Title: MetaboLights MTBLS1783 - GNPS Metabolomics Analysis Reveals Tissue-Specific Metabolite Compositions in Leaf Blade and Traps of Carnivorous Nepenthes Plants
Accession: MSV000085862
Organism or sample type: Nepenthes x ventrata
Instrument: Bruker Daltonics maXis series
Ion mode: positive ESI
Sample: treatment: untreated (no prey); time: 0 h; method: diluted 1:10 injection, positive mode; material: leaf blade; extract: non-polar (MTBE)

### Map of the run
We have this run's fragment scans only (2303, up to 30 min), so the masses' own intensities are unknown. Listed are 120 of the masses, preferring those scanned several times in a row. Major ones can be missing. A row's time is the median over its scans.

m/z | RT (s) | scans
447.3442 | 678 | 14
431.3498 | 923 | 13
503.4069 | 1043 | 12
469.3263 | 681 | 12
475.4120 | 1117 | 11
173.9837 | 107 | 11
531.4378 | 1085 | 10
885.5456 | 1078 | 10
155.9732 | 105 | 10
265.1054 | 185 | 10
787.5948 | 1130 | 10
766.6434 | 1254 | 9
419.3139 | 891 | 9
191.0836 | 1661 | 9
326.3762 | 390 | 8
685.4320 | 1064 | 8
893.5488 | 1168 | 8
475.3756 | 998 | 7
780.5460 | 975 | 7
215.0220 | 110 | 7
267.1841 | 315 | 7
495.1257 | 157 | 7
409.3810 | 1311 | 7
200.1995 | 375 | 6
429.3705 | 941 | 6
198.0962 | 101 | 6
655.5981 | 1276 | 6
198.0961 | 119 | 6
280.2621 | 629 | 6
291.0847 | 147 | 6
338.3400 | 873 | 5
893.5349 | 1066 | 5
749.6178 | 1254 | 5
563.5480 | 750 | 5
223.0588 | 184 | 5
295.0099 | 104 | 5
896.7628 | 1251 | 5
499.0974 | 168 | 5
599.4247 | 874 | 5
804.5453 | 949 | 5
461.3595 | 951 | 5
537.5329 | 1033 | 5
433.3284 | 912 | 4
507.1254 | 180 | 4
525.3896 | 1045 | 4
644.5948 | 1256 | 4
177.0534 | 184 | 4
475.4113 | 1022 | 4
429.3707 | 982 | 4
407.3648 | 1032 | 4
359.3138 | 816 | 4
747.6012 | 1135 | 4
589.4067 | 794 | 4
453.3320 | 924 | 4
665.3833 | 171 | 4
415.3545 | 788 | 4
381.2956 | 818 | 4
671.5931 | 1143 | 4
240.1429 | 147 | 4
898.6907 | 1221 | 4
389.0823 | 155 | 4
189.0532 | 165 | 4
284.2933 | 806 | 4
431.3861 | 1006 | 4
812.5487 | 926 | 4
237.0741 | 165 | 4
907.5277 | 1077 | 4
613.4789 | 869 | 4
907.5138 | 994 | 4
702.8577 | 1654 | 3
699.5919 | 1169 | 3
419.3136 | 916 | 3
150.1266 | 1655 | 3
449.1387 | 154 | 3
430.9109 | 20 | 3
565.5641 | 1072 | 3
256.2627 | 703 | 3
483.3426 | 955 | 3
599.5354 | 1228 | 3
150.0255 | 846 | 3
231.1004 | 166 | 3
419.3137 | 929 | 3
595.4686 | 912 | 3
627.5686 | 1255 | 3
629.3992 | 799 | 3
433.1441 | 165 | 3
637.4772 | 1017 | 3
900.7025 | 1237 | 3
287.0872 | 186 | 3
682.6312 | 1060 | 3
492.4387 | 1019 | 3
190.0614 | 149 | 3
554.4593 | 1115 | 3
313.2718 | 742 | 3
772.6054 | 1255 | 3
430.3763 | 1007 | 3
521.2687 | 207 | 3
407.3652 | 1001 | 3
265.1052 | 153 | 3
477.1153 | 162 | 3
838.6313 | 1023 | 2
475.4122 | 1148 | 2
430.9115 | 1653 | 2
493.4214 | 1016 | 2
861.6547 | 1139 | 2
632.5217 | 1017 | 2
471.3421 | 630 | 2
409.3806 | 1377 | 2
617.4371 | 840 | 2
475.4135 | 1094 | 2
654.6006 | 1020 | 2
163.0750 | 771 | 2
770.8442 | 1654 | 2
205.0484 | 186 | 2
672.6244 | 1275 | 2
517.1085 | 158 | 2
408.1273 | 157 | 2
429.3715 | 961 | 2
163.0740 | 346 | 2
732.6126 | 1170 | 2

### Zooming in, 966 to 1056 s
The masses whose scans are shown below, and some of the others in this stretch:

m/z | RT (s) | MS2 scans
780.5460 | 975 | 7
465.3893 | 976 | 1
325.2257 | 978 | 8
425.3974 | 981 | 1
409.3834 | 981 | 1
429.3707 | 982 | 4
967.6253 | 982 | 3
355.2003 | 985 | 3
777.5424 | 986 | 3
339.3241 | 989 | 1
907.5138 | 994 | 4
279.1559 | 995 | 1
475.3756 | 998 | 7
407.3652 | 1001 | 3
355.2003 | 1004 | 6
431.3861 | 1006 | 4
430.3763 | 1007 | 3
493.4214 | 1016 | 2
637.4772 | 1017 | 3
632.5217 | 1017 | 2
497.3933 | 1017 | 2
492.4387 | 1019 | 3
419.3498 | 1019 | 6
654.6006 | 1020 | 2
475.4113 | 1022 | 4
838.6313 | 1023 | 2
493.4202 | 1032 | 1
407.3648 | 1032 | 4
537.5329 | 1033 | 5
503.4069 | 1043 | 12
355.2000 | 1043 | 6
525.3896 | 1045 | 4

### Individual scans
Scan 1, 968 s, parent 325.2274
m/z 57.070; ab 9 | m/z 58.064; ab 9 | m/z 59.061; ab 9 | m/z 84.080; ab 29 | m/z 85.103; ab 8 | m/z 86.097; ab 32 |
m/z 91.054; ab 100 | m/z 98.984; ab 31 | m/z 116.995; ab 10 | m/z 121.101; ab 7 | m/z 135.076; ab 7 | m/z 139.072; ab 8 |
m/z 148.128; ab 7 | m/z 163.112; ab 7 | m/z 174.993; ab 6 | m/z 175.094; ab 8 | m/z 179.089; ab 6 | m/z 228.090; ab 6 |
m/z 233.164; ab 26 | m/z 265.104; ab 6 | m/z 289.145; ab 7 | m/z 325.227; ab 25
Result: Likely Denatonium, CC[N+](CC)(CC(=O)Nc1c(C)cccc1C)Cc1ccccc1 (C21H29N2O, [M]+). Likely class: Carboxylic acids and derivatives.
Peaks: 57.070 C4H9+; 58.064 C3H8N+; 59.061 C2H7N2+; 84.080 C5H10N+; 86.097 C5H12N+; 91.054 C7H7+ benzyl/tropylium; 121.101 C9H13+; 163.112 C11H15O+; 233.164 C14H21N2O+ (loss of C7H8); 325.227 precursor
Chance of each structure for C21H29N2O [M]+: 85% Denatonium, CC[N+](CC)(CC(=O)Nc1c(C)cccc1C)Cc1ccccc1; 15% not listed

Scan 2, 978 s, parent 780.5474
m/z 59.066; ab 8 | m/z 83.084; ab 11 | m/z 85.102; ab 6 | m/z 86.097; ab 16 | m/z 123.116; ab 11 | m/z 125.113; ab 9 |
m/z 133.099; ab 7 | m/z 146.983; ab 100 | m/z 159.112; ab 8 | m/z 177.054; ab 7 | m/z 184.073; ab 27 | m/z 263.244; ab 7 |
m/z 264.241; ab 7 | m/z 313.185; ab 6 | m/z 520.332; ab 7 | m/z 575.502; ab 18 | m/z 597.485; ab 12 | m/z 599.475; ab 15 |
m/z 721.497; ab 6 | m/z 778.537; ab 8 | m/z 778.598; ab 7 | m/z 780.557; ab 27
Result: C42H80NNaO8P+; most likely C42H80NO8P as [M+Na]+. No structure assigned. Likely class: Glycerophospholipids.
Peaks: 85.102 C6H13+; 86.097 C5H12N+; 123.116 C9H15+; 146.983 C4H4O4P+; 177.054 C10H9O3+; 780.557 precursor

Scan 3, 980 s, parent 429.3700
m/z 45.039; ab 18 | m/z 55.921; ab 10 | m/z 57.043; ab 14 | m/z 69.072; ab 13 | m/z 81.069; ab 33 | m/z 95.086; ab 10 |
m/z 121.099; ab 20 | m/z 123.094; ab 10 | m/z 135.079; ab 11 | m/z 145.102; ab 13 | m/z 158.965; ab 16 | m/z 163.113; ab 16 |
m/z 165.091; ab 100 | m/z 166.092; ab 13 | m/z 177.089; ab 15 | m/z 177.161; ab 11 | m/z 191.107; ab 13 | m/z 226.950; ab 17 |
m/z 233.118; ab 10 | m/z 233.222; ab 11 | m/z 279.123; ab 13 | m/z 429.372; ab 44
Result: Composition C29H49O2+; not identified further.

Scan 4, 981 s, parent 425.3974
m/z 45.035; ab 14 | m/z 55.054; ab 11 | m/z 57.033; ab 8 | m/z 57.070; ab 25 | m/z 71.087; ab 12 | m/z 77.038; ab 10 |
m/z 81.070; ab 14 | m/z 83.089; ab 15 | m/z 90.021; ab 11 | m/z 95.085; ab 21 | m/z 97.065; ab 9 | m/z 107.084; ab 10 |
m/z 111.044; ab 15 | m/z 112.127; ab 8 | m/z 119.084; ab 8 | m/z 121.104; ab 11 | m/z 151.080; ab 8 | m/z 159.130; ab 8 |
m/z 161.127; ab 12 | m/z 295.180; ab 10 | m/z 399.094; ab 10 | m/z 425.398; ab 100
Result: Best ion formula, uncertain: C27H53O3+.

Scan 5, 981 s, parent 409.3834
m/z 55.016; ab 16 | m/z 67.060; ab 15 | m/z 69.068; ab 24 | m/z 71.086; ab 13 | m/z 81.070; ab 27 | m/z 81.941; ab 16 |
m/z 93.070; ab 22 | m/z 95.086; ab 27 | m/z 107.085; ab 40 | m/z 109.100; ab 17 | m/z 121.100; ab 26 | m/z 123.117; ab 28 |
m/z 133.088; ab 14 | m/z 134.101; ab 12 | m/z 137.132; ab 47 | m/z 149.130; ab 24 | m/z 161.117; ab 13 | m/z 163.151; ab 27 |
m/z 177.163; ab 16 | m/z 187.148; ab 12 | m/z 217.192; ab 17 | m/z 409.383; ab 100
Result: Best ion formula, uncertain: C30H49+. A better scan would help confirm this.
Peaks: 71.086 C5H11+; 81.070 C6H9+; 93.070 C7H9+; 95.086 C7H11+; 107.085 C8H11+; 109.100 C8H13+; 121.100 C9H13+; 123.117 C9H15+; 137.132 C10H17+; 177.163 C13H21+; 187.148 C14H19+; 409.383 precursor

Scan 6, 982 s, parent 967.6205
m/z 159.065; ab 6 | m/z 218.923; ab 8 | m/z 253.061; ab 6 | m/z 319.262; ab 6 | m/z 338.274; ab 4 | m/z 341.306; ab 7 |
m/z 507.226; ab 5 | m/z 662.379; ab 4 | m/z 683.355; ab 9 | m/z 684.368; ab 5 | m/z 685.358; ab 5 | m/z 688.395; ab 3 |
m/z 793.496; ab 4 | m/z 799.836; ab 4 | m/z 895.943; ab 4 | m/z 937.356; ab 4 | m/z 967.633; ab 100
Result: Likely the lipid PI 44:6 (C53H91O13P, [M+H]+).
Peaks: 159.065 C7H11O4+; 253.061 C12H14O4P+; 319.262 C21H35O2+; 341.306 C21H41O3+; 662.379 C33H59O11P+•; 683.355 C35H56O11P+; 688.395 C35H61O11P+•; 793.496 C44H74O10P+; 967.633 precursor

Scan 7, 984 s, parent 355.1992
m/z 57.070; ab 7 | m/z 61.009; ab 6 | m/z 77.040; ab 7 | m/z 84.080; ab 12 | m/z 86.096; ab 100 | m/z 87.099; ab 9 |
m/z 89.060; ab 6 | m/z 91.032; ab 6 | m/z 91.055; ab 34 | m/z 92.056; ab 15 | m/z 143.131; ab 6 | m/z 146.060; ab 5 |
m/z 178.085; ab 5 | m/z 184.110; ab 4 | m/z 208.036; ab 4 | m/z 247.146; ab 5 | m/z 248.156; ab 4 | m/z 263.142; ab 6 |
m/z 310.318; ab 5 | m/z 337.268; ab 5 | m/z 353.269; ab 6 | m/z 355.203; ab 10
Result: Best ion formula, uncertain: C21H27N2O3+. A better scan would help confirm this.
Peaks: 57.070 C4H9+; 84.080 C5H10N+; 86.096 C5H12N+; 91.055 C7H7+; 146.060 C9H8NO+; 178.085 C10H12NO2+; 247.146 C19H19+; 263.142 C19H19O+ (loss of C2H8N2O2); 355.203 precursor

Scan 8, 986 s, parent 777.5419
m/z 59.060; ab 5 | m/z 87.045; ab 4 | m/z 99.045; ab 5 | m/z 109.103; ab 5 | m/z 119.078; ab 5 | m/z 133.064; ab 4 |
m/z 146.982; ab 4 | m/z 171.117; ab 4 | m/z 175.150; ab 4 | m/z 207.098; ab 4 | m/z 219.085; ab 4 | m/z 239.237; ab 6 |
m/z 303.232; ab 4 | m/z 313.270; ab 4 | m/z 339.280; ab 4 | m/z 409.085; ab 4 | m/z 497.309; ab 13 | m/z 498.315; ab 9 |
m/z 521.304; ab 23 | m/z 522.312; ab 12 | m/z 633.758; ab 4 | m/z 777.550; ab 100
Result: By mass alone: 171.117 C13H15+, 99.045 C5H7O2+, 87.045 C4H7O2+, 59.060 C2H7N2+.

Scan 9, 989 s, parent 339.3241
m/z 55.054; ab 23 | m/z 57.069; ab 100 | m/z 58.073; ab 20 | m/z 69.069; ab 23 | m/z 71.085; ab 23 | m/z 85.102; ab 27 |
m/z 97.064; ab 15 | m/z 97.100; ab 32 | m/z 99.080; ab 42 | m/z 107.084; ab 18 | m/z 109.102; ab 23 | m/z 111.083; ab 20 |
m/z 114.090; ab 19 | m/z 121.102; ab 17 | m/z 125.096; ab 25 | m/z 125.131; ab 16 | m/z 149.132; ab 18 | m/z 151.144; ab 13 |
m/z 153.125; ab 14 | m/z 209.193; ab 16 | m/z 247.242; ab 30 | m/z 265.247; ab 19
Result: C22H43O2+; most likely C22H42O2 as [M+H]+. No structure assigned. Likely class: Fatty Acyls.
Peaks: 55.054 C4H7+; 57.069 C4H9+; 69.069 C5H9+; 71.085 C5H11+; 85.102 C6H13+; 97.064 C6H9O+; 97.100 C7H13+; 99.080 C6H11O+; 107.084 C8H11+; 125.096 C8H13O+; 125.131 C9H17+; 149.132 C11H17+

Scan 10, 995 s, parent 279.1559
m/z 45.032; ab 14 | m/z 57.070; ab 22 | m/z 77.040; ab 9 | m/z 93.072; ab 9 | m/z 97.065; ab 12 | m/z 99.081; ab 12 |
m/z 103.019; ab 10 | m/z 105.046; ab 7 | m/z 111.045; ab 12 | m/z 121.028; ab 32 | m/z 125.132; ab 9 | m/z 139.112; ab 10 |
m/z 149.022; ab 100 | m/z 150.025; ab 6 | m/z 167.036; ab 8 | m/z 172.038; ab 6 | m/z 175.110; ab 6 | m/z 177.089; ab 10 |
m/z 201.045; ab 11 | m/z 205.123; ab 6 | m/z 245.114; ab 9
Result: C16H23O4+; most likely C16H22O4 as [M+H]+. No structure assigned. Likely class: Benzene and substituted derivatives.
Peaks: 45.032 C2H5O+; 57.070 C4H9+; 97.065 C6H9O+; 99.081 C6H11O+; 111.045 C6H7O2+; 121.028 C7H5O2+; 125.132 C9H17+; 139.112 C9H15O+; 149.022 C8H5O3+; 175.110 C12H15O+; 205.123 C13H17O2+ (loss of C3H6O2)
Chance of each structure for C16H22O4 [M+H]+: 16% Dibutyl terephthalate, CCCCOC(=O)c1ccc(C(=O)OCCCC)cc1; 8% Diisobutyl phthalate, CC(C)COC(=O)c1ccccc1C(=O)OCC(C)C; 7% ditert-butyl benzene-1,4-dicarboxylate, CC(C)(C)OC(=O)c1ccc(C(=O)OC(C)(C)C)cc1; 6% bis(2-methylpropyl) benzene-1,4-dicarboxylate, CC(C)COC(=O)c1ccc(C(=O)OCC(C)C)cc1; 5% ditert-butyl benzene-1,3-dicarboxylate, CC(C)(C)OC(=O)c1cccc(C(=O)OC(C)(C)C)c1; 58% not listed

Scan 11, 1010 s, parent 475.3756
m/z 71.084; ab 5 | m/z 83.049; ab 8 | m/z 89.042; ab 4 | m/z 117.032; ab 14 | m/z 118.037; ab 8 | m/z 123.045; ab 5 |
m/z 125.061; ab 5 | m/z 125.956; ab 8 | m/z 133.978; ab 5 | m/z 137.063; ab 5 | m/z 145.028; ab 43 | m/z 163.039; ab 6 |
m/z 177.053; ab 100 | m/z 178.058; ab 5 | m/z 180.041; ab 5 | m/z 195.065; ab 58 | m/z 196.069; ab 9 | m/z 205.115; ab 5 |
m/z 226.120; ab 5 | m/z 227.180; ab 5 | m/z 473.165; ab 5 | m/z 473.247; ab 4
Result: Tentatively icosyl (E)-3-(4-hydroxy-3-methoxyphenyl)prop-2-enoate, CCCCCCCCCCCCCCCCCCCCOC(=O)C=Cc1ccc(O)c(OC)c1 or a related isomer (C30H50O4, [M+H]+).
Peaks: 83.049 C5H7O+; 123.045 C7H7O2+; 145.028 C9H5O2+; 163.039 C9H7O3+; 177.053 C10H9O3+; 195.065 C10H11O4+; 227.180 C17H23+

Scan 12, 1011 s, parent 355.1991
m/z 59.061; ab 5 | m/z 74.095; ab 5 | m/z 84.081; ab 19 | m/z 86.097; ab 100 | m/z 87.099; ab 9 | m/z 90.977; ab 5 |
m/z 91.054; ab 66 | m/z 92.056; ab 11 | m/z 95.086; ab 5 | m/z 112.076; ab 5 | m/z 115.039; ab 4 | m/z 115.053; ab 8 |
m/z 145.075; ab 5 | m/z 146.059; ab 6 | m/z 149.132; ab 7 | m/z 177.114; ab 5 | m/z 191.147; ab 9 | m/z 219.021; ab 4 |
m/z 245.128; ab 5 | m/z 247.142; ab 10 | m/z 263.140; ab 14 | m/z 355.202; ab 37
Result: Best ion formula, uncertain: C21H27N2O3+. A better scan would help confirm this.
Peaks: 59.061 C2H7N2+; 84.081 C5H10N+; 86.097 C5H12N+; 91.054 C7H7+; 95.086 C7H11+; 112.076 C6H10NO+; 115.039 C5H7O3+; 145.075 C9H9N2+; 146.059 C9H8NO+; 149.132 C11H17+; 245.128 C14H17N2O2+; 247.142 C14H19N2O2+; 263.140 C14H19N2O3+ (loss of C7H8); 355.202 precursor

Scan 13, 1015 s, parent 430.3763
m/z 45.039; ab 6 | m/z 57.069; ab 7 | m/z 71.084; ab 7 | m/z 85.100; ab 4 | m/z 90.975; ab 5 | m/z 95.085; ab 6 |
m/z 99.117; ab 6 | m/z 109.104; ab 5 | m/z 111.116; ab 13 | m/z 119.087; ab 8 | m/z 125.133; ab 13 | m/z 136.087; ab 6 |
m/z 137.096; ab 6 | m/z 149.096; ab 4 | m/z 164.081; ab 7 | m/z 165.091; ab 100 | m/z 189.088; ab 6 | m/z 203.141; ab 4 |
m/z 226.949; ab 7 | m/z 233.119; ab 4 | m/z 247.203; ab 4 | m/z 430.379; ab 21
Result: By mass alone: 125.133 C9H17+, 111.116 C8H15+, 99.117 C7H15+, 95.085 C7H11+, 71.084 C5H11+, 57.069 C4H9+.

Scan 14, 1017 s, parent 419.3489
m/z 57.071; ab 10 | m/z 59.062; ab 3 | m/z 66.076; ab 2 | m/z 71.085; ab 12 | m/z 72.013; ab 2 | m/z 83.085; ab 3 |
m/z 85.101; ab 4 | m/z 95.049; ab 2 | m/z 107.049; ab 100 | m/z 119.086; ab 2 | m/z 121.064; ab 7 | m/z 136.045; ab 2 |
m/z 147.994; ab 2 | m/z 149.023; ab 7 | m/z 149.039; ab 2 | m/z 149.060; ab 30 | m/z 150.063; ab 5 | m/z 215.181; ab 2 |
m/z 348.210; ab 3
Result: C27H47O3+; most likely C27H46O3 as [M+H]+. No structure assigned. Likely class: Fatty Acyls.
Peaks: 57.071 C4H9+; 71.085 C5H11+; 85.101 C6H13+; 107.049 C7H7O+; 121.064 C8H9O+; 149.060 C9H9O2+
Chance of each structure for C27H46O3 [M+H]+: 29% octadecyl 3-(4-hydroxyphenyl)propanoate, CCCCCCCCCCCCCCCCCCOC(=O)CCc1ccc(O)cc1; 71% not listed

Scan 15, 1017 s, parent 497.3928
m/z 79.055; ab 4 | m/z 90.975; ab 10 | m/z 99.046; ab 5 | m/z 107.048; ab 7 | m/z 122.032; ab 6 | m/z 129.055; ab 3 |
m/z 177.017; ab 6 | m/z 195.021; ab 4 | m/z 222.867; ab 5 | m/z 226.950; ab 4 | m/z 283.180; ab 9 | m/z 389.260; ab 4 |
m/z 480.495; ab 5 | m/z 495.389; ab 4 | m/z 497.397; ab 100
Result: Composition C31H54NaO3+; not identified further. Another ion of the same compound would help confirm this.

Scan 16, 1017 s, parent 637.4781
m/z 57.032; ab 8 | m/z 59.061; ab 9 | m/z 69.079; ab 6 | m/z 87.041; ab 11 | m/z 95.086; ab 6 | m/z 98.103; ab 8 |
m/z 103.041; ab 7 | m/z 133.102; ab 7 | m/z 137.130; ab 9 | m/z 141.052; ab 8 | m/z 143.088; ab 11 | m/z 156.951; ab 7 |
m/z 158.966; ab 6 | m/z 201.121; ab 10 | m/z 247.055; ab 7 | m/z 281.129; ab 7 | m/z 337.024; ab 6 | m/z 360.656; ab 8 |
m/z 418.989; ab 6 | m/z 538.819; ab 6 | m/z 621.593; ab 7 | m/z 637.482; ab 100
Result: Composition C39H66NaO5+; not identified further. Another ion of the same compound would help confirm this.

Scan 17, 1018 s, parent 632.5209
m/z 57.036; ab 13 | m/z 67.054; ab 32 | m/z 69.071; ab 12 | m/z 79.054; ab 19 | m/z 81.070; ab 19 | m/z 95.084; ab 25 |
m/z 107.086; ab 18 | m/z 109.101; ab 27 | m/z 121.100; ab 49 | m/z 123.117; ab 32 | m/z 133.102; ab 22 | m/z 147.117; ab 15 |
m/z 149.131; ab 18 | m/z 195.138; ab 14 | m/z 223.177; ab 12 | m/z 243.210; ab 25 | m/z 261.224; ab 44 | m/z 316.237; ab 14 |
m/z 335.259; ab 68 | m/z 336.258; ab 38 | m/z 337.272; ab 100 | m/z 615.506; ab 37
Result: C39H70NO5+; most likely C39H66O5 as [M+NH4]+. No structure assigned. Likely class: Glycerolipids.
Peaks: 67.054 C5H7+; 69.071 C5H9+; 79.054 C6H7+; 81.070 C6H9+; 95.084 C7H11+; 107.086 C8H11+; 109.101 C8H13+; 121.100 C9H13+; 123.117 C9H15+; 133.102 C10H13+; 147.117 C11H15+; 195.138 C12H19O2+; 243.210 C18H27+; 316.237 C21H32O2+•; 335.259 C21H35O3+; 337.272 C21H37O3+

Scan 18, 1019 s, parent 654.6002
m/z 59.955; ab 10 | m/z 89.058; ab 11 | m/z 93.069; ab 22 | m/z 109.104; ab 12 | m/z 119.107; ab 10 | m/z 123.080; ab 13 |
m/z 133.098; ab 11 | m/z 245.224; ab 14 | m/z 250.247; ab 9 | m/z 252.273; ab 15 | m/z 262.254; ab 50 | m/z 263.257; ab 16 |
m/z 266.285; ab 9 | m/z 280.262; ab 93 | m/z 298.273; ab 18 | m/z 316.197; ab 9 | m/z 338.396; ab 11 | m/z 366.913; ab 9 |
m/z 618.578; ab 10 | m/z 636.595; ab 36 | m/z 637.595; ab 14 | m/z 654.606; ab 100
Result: A weak lead: Cer 40:1;O4, C40H79NO5, [M+H]+.
Peaks: 93.069 C7H9+; 119.107 C6H15O2+; 123.080 C8H11O+; 262.254 C18H32N+; 266.285 C18H36N+; 280.262 C18H34NO+; 298.273 C18H36NO2+; 618.578 C40H76NO3+ (loss of 2 H2O); 636.595 C40H78NO4+ (loss of H2O); 654.606 precursor

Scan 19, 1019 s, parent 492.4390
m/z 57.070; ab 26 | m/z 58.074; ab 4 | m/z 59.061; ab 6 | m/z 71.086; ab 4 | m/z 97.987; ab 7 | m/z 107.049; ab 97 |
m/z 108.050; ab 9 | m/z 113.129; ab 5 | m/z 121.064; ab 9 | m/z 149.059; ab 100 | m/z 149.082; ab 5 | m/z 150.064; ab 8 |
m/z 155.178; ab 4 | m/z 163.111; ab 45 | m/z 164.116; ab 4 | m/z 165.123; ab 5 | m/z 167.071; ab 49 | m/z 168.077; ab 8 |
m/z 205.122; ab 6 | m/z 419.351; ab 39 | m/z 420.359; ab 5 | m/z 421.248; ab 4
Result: Tentatively octadecyl 3-(3-tert-butyl-4-hydroxyphenyl)propanoate, CCCCCCCCCCCCCCCCCCOC(=O)CCc1ccc(O)c(C(C)(C)C)c1 or a related isomer (C31H54O3, [M+NH4]+).
Peaks: 57.070 C4H9+; 71.086 C5H11+; 107.049 C7H7O+; 121.064 C8H9O+; 149.059 C9H9O2+; 155.178 C11H23+; 163.111 C11H15O+; 167.071 C9H11O3+; 205.122 C13H17O2+; 419.351 C27H47O3+ (loss of C4H11N)

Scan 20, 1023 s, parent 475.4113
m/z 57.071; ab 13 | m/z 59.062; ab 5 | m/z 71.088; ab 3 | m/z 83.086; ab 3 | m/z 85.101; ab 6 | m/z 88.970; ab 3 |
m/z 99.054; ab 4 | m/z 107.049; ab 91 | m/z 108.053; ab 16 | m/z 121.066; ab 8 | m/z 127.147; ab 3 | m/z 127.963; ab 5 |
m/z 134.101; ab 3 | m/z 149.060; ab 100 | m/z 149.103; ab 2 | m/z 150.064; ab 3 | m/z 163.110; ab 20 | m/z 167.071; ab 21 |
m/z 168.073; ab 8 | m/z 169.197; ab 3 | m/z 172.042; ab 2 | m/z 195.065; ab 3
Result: Elutes with scan 19, and together they fit one molecule, C31H54O3, as [M+NH4]+ there and [M+H]+ here. Tentatively octadecyl 3-(3-tert-butyl-4-hydroxyphenyl)propanoate, CCCCCCCCCCCCCCCCCCOC(=O)CCc1ccc(O)c(C(C)(C)C)c1 or a related isomer (C31H54O3, [M+H]+). Likely class: Fatty Acyls.
Peaks: 57.071 C4H9+; 85.101 C6H13+; 107.049 C7H7O+; 149.060 C9H9O2+; 163.110 C11H15O+; 167.071 C9H11O3+
Chance of each structure for C31H54O3 [M+H]+: 40% octadecyl 3-(3-tert-butyl-4-hydroxyphenyl)propanoate, CCCCCCCCCCCCCCCCCCOC(=O)CCc1ccc(O)c(C(C)(C)C)c1; 4% tetradecyl 3-(3,5-ditert-butyl-4-hydroxyphenyl)propanoate, CCCCCCCCCCCCCCOC(=O)CCc1cc(C(C)(C)C)c(O)c(C(C)(C)C)c1; 56% not listed

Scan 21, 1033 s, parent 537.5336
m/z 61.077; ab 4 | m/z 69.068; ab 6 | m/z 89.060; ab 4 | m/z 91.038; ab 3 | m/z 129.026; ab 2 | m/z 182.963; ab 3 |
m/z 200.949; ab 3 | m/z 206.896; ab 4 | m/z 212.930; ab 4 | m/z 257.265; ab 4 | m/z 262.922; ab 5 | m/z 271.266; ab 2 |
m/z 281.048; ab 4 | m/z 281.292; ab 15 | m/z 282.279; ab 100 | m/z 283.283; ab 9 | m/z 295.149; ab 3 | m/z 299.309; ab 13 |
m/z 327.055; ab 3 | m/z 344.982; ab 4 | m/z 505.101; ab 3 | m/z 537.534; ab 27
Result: Tentatively N-[2-(hexadecanoylamino)ethyl]hexadecanamide, CCCCCCCCCCCCCCCC(=O)NCCNC(=O)CCCCCCCCCCCCCCC or a related isomer (C34H68N2O2, [M+H]+). Likely class: Fatty Acyls.
Peaks: 61.077 C2H9N2+; 282.279 C18H36NO+; 537.534 precursor

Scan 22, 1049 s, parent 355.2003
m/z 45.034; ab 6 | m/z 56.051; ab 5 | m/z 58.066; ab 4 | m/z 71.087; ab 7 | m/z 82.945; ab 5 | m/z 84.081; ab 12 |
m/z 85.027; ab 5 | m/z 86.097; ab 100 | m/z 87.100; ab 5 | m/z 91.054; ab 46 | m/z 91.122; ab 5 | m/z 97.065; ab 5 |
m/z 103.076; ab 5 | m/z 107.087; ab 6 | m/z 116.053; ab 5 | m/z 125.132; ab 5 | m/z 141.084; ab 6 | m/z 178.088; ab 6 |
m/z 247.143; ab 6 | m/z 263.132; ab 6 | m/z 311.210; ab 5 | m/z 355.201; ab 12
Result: By mass alone: 91.054 C7H7+, 86.097 C5H12N+, 84.081 C5H10N+, 45.034 C2H5O+. Commonly read as 91.054 (benzyl or tropylium), 86.097 (leucine or isoleucine immonium), though other structures fit. Ranked ion formulas (unconfirmed): C21H27N2O3+ 0.45.

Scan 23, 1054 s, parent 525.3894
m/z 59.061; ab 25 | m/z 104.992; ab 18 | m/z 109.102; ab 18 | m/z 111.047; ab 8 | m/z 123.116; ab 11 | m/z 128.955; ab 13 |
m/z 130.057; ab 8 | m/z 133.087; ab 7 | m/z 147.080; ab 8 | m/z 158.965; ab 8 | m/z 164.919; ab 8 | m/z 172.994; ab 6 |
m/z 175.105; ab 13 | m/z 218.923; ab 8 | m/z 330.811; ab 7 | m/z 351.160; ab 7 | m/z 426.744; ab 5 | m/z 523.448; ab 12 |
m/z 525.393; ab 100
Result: Composition C32H54NaO4+; not identified further. Another ion of the same compound would help confirm this.

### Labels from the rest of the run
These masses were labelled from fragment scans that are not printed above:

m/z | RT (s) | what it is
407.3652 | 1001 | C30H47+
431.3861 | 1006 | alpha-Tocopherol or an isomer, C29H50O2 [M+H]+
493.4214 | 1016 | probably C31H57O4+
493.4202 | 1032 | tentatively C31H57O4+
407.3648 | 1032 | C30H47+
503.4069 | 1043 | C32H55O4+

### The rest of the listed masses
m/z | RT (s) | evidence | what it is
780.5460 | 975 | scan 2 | probably C42H80NO8P [M+Na]+
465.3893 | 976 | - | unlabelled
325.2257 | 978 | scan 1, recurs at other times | likely Denatonium, C21H29N2O [M]+, usually a lab contaminant (perhaps background, or a peak's tail)
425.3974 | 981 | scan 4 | tentatively C27H53O3+
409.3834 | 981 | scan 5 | tentatively C30H49+
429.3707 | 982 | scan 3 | probably C29H49O2+
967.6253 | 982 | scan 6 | likely PI 44:6, C53H91O13P [M+H]+
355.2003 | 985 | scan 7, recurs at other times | tentatively C21H27N2O3+ (perhaps background, or a peak's tail)
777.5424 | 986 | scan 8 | unlabelled
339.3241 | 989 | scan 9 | probably C22H42O2 [M+H]+
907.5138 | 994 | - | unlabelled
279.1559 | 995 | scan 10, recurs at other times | probably C16H22O4 [M+H]+ (perhaps background, or a peak's tail)
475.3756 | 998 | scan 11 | tentatively icosyl (E)-3-(4-hydroxy-3-methoxyphenyl)prop-2-enoate or an isomer, C30H50O4 [M+H]+
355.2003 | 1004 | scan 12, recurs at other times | tentatively C21H27N2O3+ (perhaps background, or a peak's tail)
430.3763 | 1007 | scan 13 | unlabelled
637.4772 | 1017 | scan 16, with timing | probably [M+Na]+ of the molecule that gives 632.5217 (C39H66O5)
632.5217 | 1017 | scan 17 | probably C39H66O5 [M+NH4]+
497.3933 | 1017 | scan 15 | probably C31H54NaO3+
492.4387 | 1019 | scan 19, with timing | probably [M+NH4]+ of the molecule that gives 475.4113 (C31H54O3), usually a lab contaminant
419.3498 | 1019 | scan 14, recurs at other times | probably C27H46O3 [M+H]+ (perhaps background, or a peak's tail)
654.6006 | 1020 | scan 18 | tentatively Cer 40:1;O4, C40H79NO5 [M+H]+
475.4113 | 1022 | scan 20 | tentatively octadecyl 3-(3-tert-butyl-4-hydroxyphenyl)propanoate or an isomer, C31H54O3 [M+H]+, usually a lab contaminant
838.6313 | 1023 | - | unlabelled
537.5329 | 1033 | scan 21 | tentatively N-[2-(hexadecanoylamino)ethyl]hexadecanamide or an isomer, C34H68N2O2 [M+H]+, usually a lab contaminant
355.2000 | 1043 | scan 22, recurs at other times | unlabelled (perhaps background, or a peak's tail)
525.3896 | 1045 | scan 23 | probably C32H54NaO4+

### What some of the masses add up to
- At 1017 s, 2 masses probably come from one molecule, C39H66O5: 632.5217 [M+NH4]+ and 637.4772 [M+Na]+.
- At 1022 s, 2 masses probably come from one molecule, tentatively octadecyl 3-(3-tert-butyl-4-hydroxyphenyl)propanoate or an isomer (C31H54O3), usually a lab contaminant: 475.4113 [M+H]+ and 492.4387 [M+NH4]+.